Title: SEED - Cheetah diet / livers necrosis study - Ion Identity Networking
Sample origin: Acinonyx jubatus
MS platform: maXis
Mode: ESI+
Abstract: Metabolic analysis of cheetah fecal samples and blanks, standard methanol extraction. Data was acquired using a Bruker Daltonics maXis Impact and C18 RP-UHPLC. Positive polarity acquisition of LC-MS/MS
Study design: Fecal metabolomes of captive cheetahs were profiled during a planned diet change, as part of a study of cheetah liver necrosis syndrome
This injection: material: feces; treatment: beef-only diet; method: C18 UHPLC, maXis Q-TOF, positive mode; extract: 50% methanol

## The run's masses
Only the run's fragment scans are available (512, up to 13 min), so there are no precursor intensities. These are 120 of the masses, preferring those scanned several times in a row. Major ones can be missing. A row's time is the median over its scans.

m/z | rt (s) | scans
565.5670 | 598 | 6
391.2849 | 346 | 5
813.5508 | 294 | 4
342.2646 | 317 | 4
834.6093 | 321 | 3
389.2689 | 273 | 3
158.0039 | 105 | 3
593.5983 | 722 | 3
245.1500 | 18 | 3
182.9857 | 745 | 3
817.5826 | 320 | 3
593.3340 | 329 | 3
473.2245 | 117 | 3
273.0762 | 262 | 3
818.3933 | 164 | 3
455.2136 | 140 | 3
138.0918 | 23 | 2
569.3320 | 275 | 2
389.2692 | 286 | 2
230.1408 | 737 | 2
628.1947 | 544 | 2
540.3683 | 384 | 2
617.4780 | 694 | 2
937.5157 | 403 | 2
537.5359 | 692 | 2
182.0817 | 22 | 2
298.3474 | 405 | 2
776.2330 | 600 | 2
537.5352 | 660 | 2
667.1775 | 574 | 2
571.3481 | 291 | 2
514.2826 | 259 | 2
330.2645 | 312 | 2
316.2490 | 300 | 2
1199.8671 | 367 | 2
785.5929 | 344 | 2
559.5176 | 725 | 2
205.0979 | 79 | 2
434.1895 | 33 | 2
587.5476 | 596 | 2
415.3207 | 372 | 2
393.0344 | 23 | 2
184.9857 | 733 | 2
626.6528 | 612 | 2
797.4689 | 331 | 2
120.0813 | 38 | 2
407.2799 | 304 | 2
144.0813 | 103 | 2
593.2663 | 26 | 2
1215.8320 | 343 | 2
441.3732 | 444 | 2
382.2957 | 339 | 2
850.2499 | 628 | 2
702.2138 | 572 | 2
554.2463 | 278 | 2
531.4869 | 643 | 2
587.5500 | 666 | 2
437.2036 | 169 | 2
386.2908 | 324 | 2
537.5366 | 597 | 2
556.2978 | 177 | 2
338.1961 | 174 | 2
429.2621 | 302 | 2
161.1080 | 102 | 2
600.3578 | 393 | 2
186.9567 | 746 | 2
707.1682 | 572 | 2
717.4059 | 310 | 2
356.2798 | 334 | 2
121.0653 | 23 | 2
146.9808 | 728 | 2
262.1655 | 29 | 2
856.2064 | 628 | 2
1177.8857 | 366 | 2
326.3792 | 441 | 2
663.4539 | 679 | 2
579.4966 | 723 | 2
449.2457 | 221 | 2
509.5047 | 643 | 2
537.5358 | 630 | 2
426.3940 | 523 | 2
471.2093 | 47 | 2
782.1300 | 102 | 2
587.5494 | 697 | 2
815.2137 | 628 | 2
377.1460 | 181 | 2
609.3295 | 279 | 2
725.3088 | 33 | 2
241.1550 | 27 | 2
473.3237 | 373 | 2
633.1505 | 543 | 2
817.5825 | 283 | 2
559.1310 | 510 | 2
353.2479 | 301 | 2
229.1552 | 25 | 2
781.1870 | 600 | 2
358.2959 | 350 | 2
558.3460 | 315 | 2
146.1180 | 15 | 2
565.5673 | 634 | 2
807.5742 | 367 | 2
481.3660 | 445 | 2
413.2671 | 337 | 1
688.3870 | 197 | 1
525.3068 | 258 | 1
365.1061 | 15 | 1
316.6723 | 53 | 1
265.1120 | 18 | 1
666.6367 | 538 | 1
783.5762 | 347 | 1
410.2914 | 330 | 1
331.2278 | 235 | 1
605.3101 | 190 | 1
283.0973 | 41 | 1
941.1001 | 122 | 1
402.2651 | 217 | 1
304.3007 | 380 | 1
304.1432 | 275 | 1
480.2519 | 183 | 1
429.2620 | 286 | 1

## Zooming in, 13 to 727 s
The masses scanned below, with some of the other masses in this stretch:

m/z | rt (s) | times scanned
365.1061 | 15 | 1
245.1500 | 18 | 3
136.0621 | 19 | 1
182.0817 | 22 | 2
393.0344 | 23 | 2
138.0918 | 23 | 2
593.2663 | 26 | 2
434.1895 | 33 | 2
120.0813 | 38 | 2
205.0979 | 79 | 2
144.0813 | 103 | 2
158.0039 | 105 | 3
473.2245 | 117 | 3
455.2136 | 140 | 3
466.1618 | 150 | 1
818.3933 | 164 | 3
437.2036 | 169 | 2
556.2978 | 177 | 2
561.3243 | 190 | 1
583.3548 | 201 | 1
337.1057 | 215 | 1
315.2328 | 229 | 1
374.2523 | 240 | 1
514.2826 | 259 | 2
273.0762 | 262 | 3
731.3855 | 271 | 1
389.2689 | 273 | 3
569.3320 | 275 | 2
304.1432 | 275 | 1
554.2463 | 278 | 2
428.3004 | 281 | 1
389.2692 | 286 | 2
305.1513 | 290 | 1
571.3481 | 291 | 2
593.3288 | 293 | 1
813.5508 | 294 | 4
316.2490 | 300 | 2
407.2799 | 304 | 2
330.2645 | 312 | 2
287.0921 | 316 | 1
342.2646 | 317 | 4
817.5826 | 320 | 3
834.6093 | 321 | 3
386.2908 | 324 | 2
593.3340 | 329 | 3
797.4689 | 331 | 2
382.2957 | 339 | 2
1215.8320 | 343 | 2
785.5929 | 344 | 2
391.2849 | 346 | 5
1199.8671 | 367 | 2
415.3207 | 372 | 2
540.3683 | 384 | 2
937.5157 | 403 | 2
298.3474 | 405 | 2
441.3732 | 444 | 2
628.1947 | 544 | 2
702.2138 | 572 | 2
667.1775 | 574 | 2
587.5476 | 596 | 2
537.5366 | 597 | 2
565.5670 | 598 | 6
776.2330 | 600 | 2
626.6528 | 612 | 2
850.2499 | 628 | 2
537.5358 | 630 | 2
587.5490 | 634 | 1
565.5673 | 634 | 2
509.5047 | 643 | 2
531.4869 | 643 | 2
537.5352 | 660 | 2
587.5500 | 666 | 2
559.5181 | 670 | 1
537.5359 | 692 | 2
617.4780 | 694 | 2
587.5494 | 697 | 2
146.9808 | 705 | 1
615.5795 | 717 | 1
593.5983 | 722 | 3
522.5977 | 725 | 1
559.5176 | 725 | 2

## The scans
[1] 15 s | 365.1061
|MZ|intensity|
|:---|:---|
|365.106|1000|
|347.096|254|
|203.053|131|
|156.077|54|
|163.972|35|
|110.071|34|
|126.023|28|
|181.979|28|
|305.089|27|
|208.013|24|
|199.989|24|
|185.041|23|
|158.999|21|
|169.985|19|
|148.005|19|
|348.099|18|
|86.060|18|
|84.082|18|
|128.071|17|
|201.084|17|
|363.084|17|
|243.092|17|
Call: Ion C12H22NaO11+, likely [M+Na]+ of C12H22O11; structure open.
Peak formulas, by exact mass:
  203.053 = C6H12NaO6+ (C6H10O5 lost)
  347.096 = C12H20NaO10+ (H2O lost)
  365.106 = precursor

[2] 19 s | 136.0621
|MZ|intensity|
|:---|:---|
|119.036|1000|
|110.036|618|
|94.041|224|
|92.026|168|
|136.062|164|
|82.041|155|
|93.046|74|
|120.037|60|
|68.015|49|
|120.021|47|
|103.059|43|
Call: The ion is C5H6N5+. Class: Imidazopyrimidines. This scan alone may not settle the call.
Peak formulas, by exact mass:
  82.041 = C3H4N3+ (C2H2N2 lost)
  94.041 = C4H4N3+ (CH2N2 lost)
  119.036 = C5H3N4+ (NH3 lost)
  136.062 = precursor

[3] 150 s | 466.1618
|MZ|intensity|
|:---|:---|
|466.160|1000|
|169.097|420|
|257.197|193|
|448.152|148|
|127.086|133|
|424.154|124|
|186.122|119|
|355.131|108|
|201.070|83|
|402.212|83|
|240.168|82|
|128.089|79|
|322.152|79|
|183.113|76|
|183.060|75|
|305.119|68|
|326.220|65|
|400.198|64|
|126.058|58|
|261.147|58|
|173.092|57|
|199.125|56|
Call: Neutral losses: H2O to 448.152, C2H2O to 424.154. Small ions: 173.092 C7H13N2O3+.

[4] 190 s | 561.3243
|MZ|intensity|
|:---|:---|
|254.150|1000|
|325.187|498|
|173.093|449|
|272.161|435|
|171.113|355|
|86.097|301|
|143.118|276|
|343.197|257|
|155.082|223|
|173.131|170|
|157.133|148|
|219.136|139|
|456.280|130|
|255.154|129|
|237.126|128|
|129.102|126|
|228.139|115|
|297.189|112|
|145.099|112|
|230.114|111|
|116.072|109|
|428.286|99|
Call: Ion formula probably C24H45N6O9+.
Peak formulas, by exact mass:
  86.097 = C5H12N+
  116.072 = C5H10NO2+
  129.102 = C6H13N2O+
  143.118 = C7H15N2O+
  155.082 = C7H11N2O2+
  171.113 = C8H15N2O2+
  173.093 = C7H13N2O3+
  219.136 = C10H15N6+
  228.139 = C15H18NO+
  230.114 = C9H16N3O4+
  237.126 = C15H15N3+•
  254.150 = C12H20N3O3+
  272.161 = C12H22N3O4+
  297.189 = C9H25N6O5+
  325.187 = C14H29O8+
  343.197 = C14H31O9+

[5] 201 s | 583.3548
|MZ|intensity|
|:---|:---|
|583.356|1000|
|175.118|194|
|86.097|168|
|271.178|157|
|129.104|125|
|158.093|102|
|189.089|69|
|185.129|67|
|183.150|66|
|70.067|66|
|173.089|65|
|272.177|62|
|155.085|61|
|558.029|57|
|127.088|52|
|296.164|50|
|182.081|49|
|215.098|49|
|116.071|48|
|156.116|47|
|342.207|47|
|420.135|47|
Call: Small ions: 158.093 C6H12N3O2+, 155.085 C12H11+, 127.088 C6H11N2O+, 116.071 C5H10NO2+, 86.097 C5H12N+. Often a marker: 86.097 (leucine or isoleucine immonium); isomers are possible.

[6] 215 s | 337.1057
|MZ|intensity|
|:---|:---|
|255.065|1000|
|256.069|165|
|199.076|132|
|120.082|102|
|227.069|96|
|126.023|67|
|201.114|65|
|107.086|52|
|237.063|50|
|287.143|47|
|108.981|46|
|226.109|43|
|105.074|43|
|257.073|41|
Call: Small ions: 120.082 C8H10N+, 107.086 C8H11+.

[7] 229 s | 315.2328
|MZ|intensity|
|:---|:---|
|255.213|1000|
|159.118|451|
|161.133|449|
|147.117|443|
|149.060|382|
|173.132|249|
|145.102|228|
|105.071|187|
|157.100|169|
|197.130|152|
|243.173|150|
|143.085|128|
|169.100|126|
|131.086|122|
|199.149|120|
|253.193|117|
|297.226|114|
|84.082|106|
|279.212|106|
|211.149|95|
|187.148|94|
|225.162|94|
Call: Neutral losses: 2 H2O to 279.212, C2H4O2 to 255.213. Small ions: 161.133 C12H17+, 159.118 C12H15+, 147.117 C11H15+, 145.102 C11H13+, 143.085 C11H11+, 131.086 C10H11+.

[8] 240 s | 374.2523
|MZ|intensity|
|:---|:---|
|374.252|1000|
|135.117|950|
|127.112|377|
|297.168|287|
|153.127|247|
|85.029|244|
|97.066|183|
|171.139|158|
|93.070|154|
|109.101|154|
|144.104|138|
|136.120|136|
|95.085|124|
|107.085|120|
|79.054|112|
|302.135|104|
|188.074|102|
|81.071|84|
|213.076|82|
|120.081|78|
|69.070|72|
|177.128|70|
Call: Small ions: 171.139 C10H19O2+, 135.117 C10H15+, 120.081 C8H10N+, 109.101 C8H13+, 97.066 C6H9O+, 95.085 C7H11+, 93.070 C7H9+, 85.029 C4H5O2+, 79.054 C6H7+, 69.070 C5H9+.

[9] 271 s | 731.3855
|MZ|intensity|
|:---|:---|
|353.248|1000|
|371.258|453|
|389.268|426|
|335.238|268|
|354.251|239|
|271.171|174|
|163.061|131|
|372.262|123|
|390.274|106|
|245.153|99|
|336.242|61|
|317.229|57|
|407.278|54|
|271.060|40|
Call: Ion C36H59O15+, likely [M+H]+ of C36H58O15; structure open. Class: Steroids and steroid derivatives.
Possible structures for C36H58O15 [M+H]+ (probability):
  CC(CCC(=O)O)C1CCC2C3C(O)CC4CC(OC5OC(CO)C(OC6OC(CO)C(O)C(O)C6O)C(O)C5O)CCC4(C)C3CC(=O)C12C (in silico) 7%
  CC(CCC(=O)OC1OC(COC2OC(CO)C(O)C(O)C2O)C(O)C(O)C1O)C1CCC2C3C(=O)CC4CC(O)CCC4(C)C3CC(O)C12C (in silico) 4%
  something else 89%
Peak formulas, by exact mass:
  163.061 = C6H11O5+
  271.060 = C15H11O5+
  271.171 = C18H23O2+
  317.229 = C24H29+
  335.238 = C24H31O+
  353.248 = C24H33O2+
  371.258 = C24H35O3+

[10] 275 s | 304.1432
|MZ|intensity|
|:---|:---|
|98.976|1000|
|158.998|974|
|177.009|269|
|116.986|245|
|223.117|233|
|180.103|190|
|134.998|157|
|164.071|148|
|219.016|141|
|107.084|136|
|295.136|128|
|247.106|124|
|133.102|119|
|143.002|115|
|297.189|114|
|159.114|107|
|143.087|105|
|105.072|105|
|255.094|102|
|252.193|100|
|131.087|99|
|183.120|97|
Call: Small ions: 133.102 C10H13+, 131.087 C10H11+.

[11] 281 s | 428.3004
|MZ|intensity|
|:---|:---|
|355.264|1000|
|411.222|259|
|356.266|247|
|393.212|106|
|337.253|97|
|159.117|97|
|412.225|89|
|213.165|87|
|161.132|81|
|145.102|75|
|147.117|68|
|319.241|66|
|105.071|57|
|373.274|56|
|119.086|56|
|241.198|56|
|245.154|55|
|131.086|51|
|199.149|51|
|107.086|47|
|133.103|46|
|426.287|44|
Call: The ion is C23H42NO6+. This scan alone may not settle the call. Some main peaks are unassigned, so the spectrum may be mixed.

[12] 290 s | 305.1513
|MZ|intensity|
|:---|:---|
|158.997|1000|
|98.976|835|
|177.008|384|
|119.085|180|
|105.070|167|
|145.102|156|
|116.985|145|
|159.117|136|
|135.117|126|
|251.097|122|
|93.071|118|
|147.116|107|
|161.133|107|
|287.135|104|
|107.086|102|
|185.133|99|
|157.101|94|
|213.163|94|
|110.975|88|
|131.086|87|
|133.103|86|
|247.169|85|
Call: Small ions: 161.133 C12H17+, 159.117 C12H15+, 145.102 C11H13+, 135.117 C10H15+, 131.086 C10H11+, 119.085 C9H11+, 107.086 C8H11+, 105.070 C8H9+, 93.071 C7H9+.

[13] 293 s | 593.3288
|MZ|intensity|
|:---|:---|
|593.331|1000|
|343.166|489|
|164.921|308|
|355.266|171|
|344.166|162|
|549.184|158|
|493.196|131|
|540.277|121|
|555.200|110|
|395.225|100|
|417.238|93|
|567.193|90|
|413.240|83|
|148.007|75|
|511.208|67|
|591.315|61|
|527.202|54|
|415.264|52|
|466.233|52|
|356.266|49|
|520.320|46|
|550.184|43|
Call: The ion is C30H50NaO10+. Another ion of the same compound would help confirm this.

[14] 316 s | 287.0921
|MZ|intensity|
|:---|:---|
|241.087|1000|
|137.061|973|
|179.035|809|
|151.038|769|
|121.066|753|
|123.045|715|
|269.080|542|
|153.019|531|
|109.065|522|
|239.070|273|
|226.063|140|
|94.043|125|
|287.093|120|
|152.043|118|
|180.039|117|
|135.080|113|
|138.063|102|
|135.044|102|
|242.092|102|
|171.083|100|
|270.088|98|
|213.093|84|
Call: Ion C16H15O5+, likely [M+H]+ of C16H14O5; structure open.
Possible structures for C16H14O5 [M+H]+ (probability):
  2,3-dihydrobiochanin A, COc1ccc(C2COc3cc(O)cc(O)c3C2=O)cc1 47%
  something else 53%
Peak formulas, by exact mass:
  109.065 = C7H9O+ (C9H6O4 lost)
  121.066 = C8H9O+ (C8H6O4 lost)
  123.045 = C7H7O2+ (C9H8O3 lost)
  135.044 = C8H7O2+ (C8H8O3 lost)
  137.061 = C8H9O2+ (C8H6O3 lost)
  153.019 = C7H5O4+ (C9H10O lost)
  179.035 = C9H7O4+ (C7H8O lost)
  226.063 = C14H10O3+•
  241.087 = C15H13O3+ (CH2O2 lost)
  287.093 = precursor

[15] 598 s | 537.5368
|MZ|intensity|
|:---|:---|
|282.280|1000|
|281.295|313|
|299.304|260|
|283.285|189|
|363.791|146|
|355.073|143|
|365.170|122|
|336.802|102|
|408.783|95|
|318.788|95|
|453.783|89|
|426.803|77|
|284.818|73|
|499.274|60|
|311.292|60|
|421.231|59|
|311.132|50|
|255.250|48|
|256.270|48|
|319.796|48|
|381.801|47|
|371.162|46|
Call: [M+H]+ of C34H68N2O2; a weak lead is N-[2-(hexadecanoylamino)ethyl]hexadecanamide, CCCCCCCCCCCCCCCC(=O)NCCNC(=O)CCCCCCCCCCCCCCC or something close to it. Class: Fatty Acyls.
Peak formulas, by exact mass:
  281.295 = C18H37N2+
  282.280 = C18H36NO+

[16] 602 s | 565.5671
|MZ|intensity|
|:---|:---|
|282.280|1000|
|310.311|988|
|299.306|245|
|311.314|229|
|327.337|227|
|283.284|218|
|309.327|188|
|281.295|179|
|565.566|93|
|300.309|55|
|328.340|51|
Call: [M+H]+ of C36H72N2O2; probably N-[2-(hexadecanoylamino)ethyl]octadecanamide, CCCCCCCCCCCCCCCCCC(=O)NCCNC(=O)CCCCCCCCCCCCCCC or a near isomer. Class: Fatty Acyls.
Peak formulas, by exact mass:
  281.295 = C18H37N2+
  282.280 = C18H36NO+
  299.306 = C18H39N2O+
  309.327 = C20H41N2+
  310.311 = C20H40NO+
  327.337 = C20H43N2O+
  565.566 = precursor

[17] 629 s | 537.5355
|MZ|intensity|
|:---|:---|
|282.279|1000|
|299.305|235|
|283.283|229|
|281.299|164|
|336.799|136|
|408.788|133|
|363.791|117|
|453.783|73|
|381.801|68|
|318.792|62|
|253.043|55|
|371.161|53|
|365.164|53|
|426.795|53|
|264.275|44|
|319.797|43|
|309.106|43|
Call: [M+H]+ of C34H68N2O2; a weak lead is N-[2-(hexadecanoylamino)ethyl]hexadecanamide, CCCCCCCCCCCCCCCC(=O)NCCNC(=O)CCCCCCCCCCCCCCC or something close to it.

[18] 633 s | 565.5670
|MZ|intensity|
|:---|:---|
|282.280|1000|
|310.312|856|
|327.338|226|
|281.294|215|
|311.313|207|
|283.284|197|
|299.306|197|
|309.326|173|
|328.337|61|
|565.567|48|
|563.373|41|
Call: [M+H]+ of C36H72N2O2; probably N-[2-(hexadecanoylamino)ethyl]octadecanamide, CCCCCCCCCCCCCCCCCC(=O)NCCNC(=O)CCCCCCCCCCCCCCC or a near isomer. Class: Fatty Acyls.
Peak formulas, by exact mass:
  282.280 = C18H36NO+
  299.306 = C18H39N2O+
  309.326 = C20H41N2+
  310.312 = C20H40NO+
  327.338 = C20H43N2O+
  565.567 = precursor

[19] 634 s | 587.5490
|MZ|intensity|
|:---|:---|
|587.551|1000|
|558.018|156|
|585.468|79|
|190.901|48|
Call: Comes out with scan 18, and the two masses fit one molecule, C36H72N2O2, as [M+H]+ there and [M+Na]+ here. The ion is then C36H72N2NaO2+.

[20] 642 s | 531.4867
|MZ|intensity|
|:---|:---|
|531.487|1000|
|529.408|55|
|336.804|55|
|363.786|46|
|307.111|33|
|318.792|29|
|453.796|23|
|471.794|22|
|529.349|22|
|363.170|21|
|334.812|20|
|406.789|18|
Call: The ion is C32H64N2NaO2+. Another ion of the same compound would help confirm this.

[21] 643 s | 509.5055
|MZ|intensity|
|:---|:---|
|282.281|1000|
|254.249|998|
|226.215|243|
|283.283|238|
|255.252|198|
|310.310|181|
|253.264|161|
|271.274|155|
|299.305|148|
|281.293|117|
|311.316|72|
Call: [M+H]+ of C32H64N2O2; probably N-[2-(tetradecanoylamino)ethyl]hexadecanamide, CCCCCCCCCCCCCCCC(=O)NCCNC(=O)CCCCCCCCCCCCC or a near isomer. This scan alone may not settle the call.
Peak formulas, by exact mass:
  253.264 = C16H33N2+
  254.249 = C16H32NO+
  282.281 = C18H36NO+
  299.305 = C18H39N2O+

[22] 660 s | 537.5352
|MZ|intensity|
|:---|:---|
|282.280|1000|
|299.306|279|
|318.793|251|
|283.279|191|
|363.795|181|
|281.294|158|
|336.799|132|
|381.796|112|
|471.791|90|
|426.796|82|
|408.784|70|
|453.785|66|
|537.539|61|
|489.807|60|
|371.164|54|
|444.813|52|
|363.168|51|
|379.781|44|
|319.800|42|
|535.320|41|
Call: [M+H]+ of C34H68N2O2; a weak lead is N-[2-(hexadecanoylamino)ethyl]hexadecanamide, CCCCCCCCCCCCCCCC(=O)NCCNC(=O)CCCCCCCCCCCCCCC or something close to it. Class: Fatty Acyls.
Peak formulas, by exact mass:
  282.280 = C18H36NO+
  299.306 = C18H39N2O+
  537.539 = precursor

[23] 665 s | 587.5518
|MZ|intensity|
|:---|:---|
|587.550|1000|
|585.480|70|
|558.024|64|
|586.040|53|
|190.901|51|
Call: Likely inorganic or metal-containing ion. This scan alone may not settle the call.

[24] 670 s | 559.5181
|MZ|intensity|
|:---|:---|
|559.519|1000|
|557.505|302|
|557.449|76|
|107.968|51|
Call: Likely inorganic or metal-containing ion. This scan alone may not settle the call.

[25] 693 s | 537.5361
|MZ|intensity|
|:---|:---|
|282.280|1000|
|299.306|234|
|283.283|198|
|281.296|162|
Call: [M+H]+ of C34H68N2O2; a weak lead is N-[2-(hexadecanoylamino)ethyl]hexadecanamide, CCCCCCCCCCCCCCCC(=O)NCCNC(=O)CCCCCCCCCCCCCCC or something close to it. Class: Fatty Acyls.
Peak formulas, by exact mass:
  281.296 = C18H37N2+
  282.280 = C18H36NO+
  299.306 = C18H39N2O+

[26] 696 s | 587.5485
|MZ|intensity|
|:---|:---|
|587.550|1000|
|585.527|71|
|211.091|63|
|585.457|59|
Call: Likely inorganic or metal-containing ion. This scan alone may not settle the call.

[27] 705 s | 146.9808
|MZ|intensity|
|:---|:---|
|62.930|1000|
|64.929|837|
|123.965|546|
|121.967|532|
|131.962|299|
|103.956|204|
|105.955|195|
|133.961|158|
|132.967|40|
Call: Likely inorganic or metal-containing ion.

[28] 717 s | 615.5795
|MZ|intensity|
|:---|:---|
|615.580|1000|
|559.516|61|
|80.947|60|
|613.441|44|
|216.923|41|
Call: Likely inorganic or metal-containing ion.

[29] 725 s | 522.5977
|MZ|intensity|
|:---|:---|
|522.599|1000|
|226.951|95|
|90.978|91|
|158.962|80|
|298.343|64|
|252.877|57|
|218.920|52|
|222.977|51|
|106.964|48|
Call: Ion formula probably C36H76N+.

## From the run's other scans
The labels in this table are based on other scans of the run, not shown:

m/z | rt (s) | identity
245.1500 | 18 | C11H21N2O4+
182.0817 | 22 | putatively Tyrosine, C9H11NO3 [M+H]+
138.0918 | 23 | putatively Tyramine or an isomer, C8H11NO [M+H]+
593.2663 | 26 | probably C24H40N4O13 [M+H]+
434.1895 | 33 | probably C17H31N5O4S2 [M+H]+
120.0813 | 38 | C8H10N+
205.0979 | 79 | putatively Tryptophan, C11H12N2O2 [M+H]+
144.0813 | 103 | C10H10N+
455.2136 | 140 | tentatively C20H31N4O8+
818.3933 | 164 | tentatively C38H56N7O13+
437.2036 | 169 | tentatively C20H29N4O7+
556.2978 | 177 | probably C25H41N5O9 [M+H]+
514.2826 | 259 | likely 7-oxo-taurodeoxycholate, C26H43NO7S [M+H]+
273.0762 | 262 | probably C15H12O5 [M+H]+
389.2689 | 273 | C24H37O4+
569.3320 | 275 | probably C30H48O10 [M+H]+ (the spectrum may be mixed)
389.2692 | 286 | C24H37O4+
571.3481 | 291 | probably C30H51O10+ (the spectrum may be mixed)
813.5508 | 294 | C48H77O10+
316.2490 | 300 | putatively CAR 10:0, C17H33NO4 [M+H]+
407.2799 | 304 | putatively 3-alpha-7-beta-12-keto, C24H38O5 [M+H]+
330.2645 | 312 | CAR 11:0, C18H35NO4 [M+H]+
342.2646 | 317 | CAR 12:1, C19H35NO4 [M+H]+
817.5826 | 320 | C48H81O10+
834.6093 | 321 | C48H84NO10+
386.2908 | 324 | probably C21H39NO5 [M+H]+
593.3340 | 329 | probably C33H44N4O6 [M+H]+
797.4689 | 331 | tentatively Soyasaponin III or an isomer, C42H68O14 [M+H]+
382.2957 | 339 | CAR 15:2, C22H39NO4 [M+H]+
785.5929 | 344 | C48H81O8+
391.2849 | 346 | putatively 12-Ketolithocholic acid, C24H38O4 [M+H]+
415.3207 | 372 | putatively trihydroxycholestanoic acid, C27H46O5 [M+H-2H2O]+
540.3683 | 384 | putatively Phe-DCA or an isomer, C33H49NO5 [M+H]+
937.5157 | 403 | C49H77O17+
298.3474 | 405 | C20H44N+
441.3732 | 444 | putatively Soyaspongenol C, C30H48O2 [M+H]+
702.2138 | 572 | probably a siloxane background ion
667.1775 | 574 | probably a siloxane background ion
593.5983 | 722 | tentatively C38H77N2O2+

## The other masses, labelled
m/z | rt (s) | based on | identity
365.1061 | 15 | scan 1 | probably C12H22O11 [M+Na]+
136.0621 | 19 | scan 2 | probably C5H6N5+
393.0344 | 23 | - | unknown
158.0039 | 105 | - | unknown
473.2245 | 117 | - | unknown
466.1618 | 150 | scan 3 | unknown
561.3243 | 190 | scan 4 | tentatively C24H45N6O9+
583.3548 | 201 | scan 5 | unknown
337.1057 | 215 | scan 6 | unknown
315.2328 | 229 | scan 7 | unknown
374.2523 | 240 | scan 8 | unknown
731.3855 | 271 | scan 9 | probably C36H58O15 [M+H]+
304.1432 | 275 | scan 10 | unknown
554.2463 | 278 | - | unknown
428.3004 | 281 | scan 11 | probably C23H42NO6+ (the spectrum may be mixed)
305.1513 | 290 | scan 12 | unknown
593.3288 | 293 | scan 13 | probably C30H50NaO10+
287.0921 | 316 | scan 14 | probably C16H14O5 [M+H]+
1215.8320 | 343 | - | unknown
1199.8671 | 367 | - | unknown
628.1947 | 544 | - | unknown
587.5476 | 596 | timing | probably [M+Na]+ of the molecule that gives 565.5670 (likely N-[2-(hexadecanoylamino)ethyl]octadecanamide or an isomer), usually a lab contaminant
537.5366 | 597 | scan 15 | tentatively N-[2-(hexadecanoylamino)ethyl]hexadecanamide or an isomer, C34H68N2O2 [M+H]+, usually a lab contaminant
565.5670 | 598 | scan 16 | likely N-[2-(hexadecanoylamino)ethyl]octadecanamide or an isomer, C36H72N2O2 [M+H]+, usually a lab contaminant
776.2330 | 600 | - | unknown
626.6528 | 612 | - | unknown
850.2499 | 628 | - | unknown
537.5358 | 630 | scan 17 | tentatively N-[2-(hexadecanoylamino)ethyl]hexadecanamide or an isomer, C34H68N2O2 [M+H]+, usually a lab contaminant
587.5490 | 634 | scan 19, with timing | probably [M+Na]+ of the molecule that gives 565.5673 (likely N-[2-(hexadecanoylamino)ethyl]octadecanamide or an isomer), usually a lab contaminant
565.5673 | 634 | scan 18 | likely N-[2-(hexadecanoylamino)ethyl]octadecanamide or an isomer, C36H72N2O2 [M+H]+, usually a lab contaminant
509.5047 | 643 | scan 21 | likely N-[2-(tetradecanoylamino)ethyl]hexadecanamide or an isomer, C32H64N2O2 [M+H]+, usually a lab contaminant
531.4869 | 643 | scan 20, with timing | probably [M+Na]+ of the molecule that gives 509.5047 (C32H64N2O2), usually a lab contaminant
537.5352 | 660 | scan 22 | tentatively N-[2-(hexadecanoylamino)ethyl]hexadecanamide or an isomer, C34H68N2O2 [M+H]+, usually a lab contaminant
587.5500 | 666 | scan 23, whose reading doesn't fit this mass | unknown
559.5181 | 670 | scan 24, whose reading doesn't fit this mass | unknown
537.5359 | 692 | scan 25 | tentatively N-[2-(hexadecanoylamino)ethyl]hexadecanamide or an isomer, C34H68N2O2 [M+H]+, usually a lab contaminant
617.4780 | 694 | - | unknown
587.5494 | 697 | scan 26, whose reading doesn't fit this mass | unknown
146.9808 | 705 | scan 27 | probably an inorganic or metal-containing ion
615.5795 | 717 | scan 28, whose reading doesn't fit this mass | unknown
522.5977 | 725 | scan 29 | tentatively C36H76N+
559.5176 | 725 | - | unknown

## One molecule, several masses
- At 598 s, 2 masses probably come from one molecule, likely N-[2-(hexadecanoylamino)ethyl]octadecanamide or an isomer (C36H72N2O2), usually a lab contaminant: 565.5670 [M+H]+ and 587.5476 [M+Na]+.
- At 634 s, 2 masses probably come from one molecule, likely N-[2-(hexadecanoylamino)ethyl]octadecanamide or an isomer (C36H72N2O2), usually a lab contaminant: 565.5673 [M+H]+ and 587.5490 [M+Na]+.
- At 643 s, 2 masses probably come from one molecule, likely N-[2-(tetradecanoylamino)ethyl]hexadecanamide or an isomer (C32H64N2O2), usually a lab contaminant: 509.5047 [M+H]+ and 531.4869 [M+Na]+.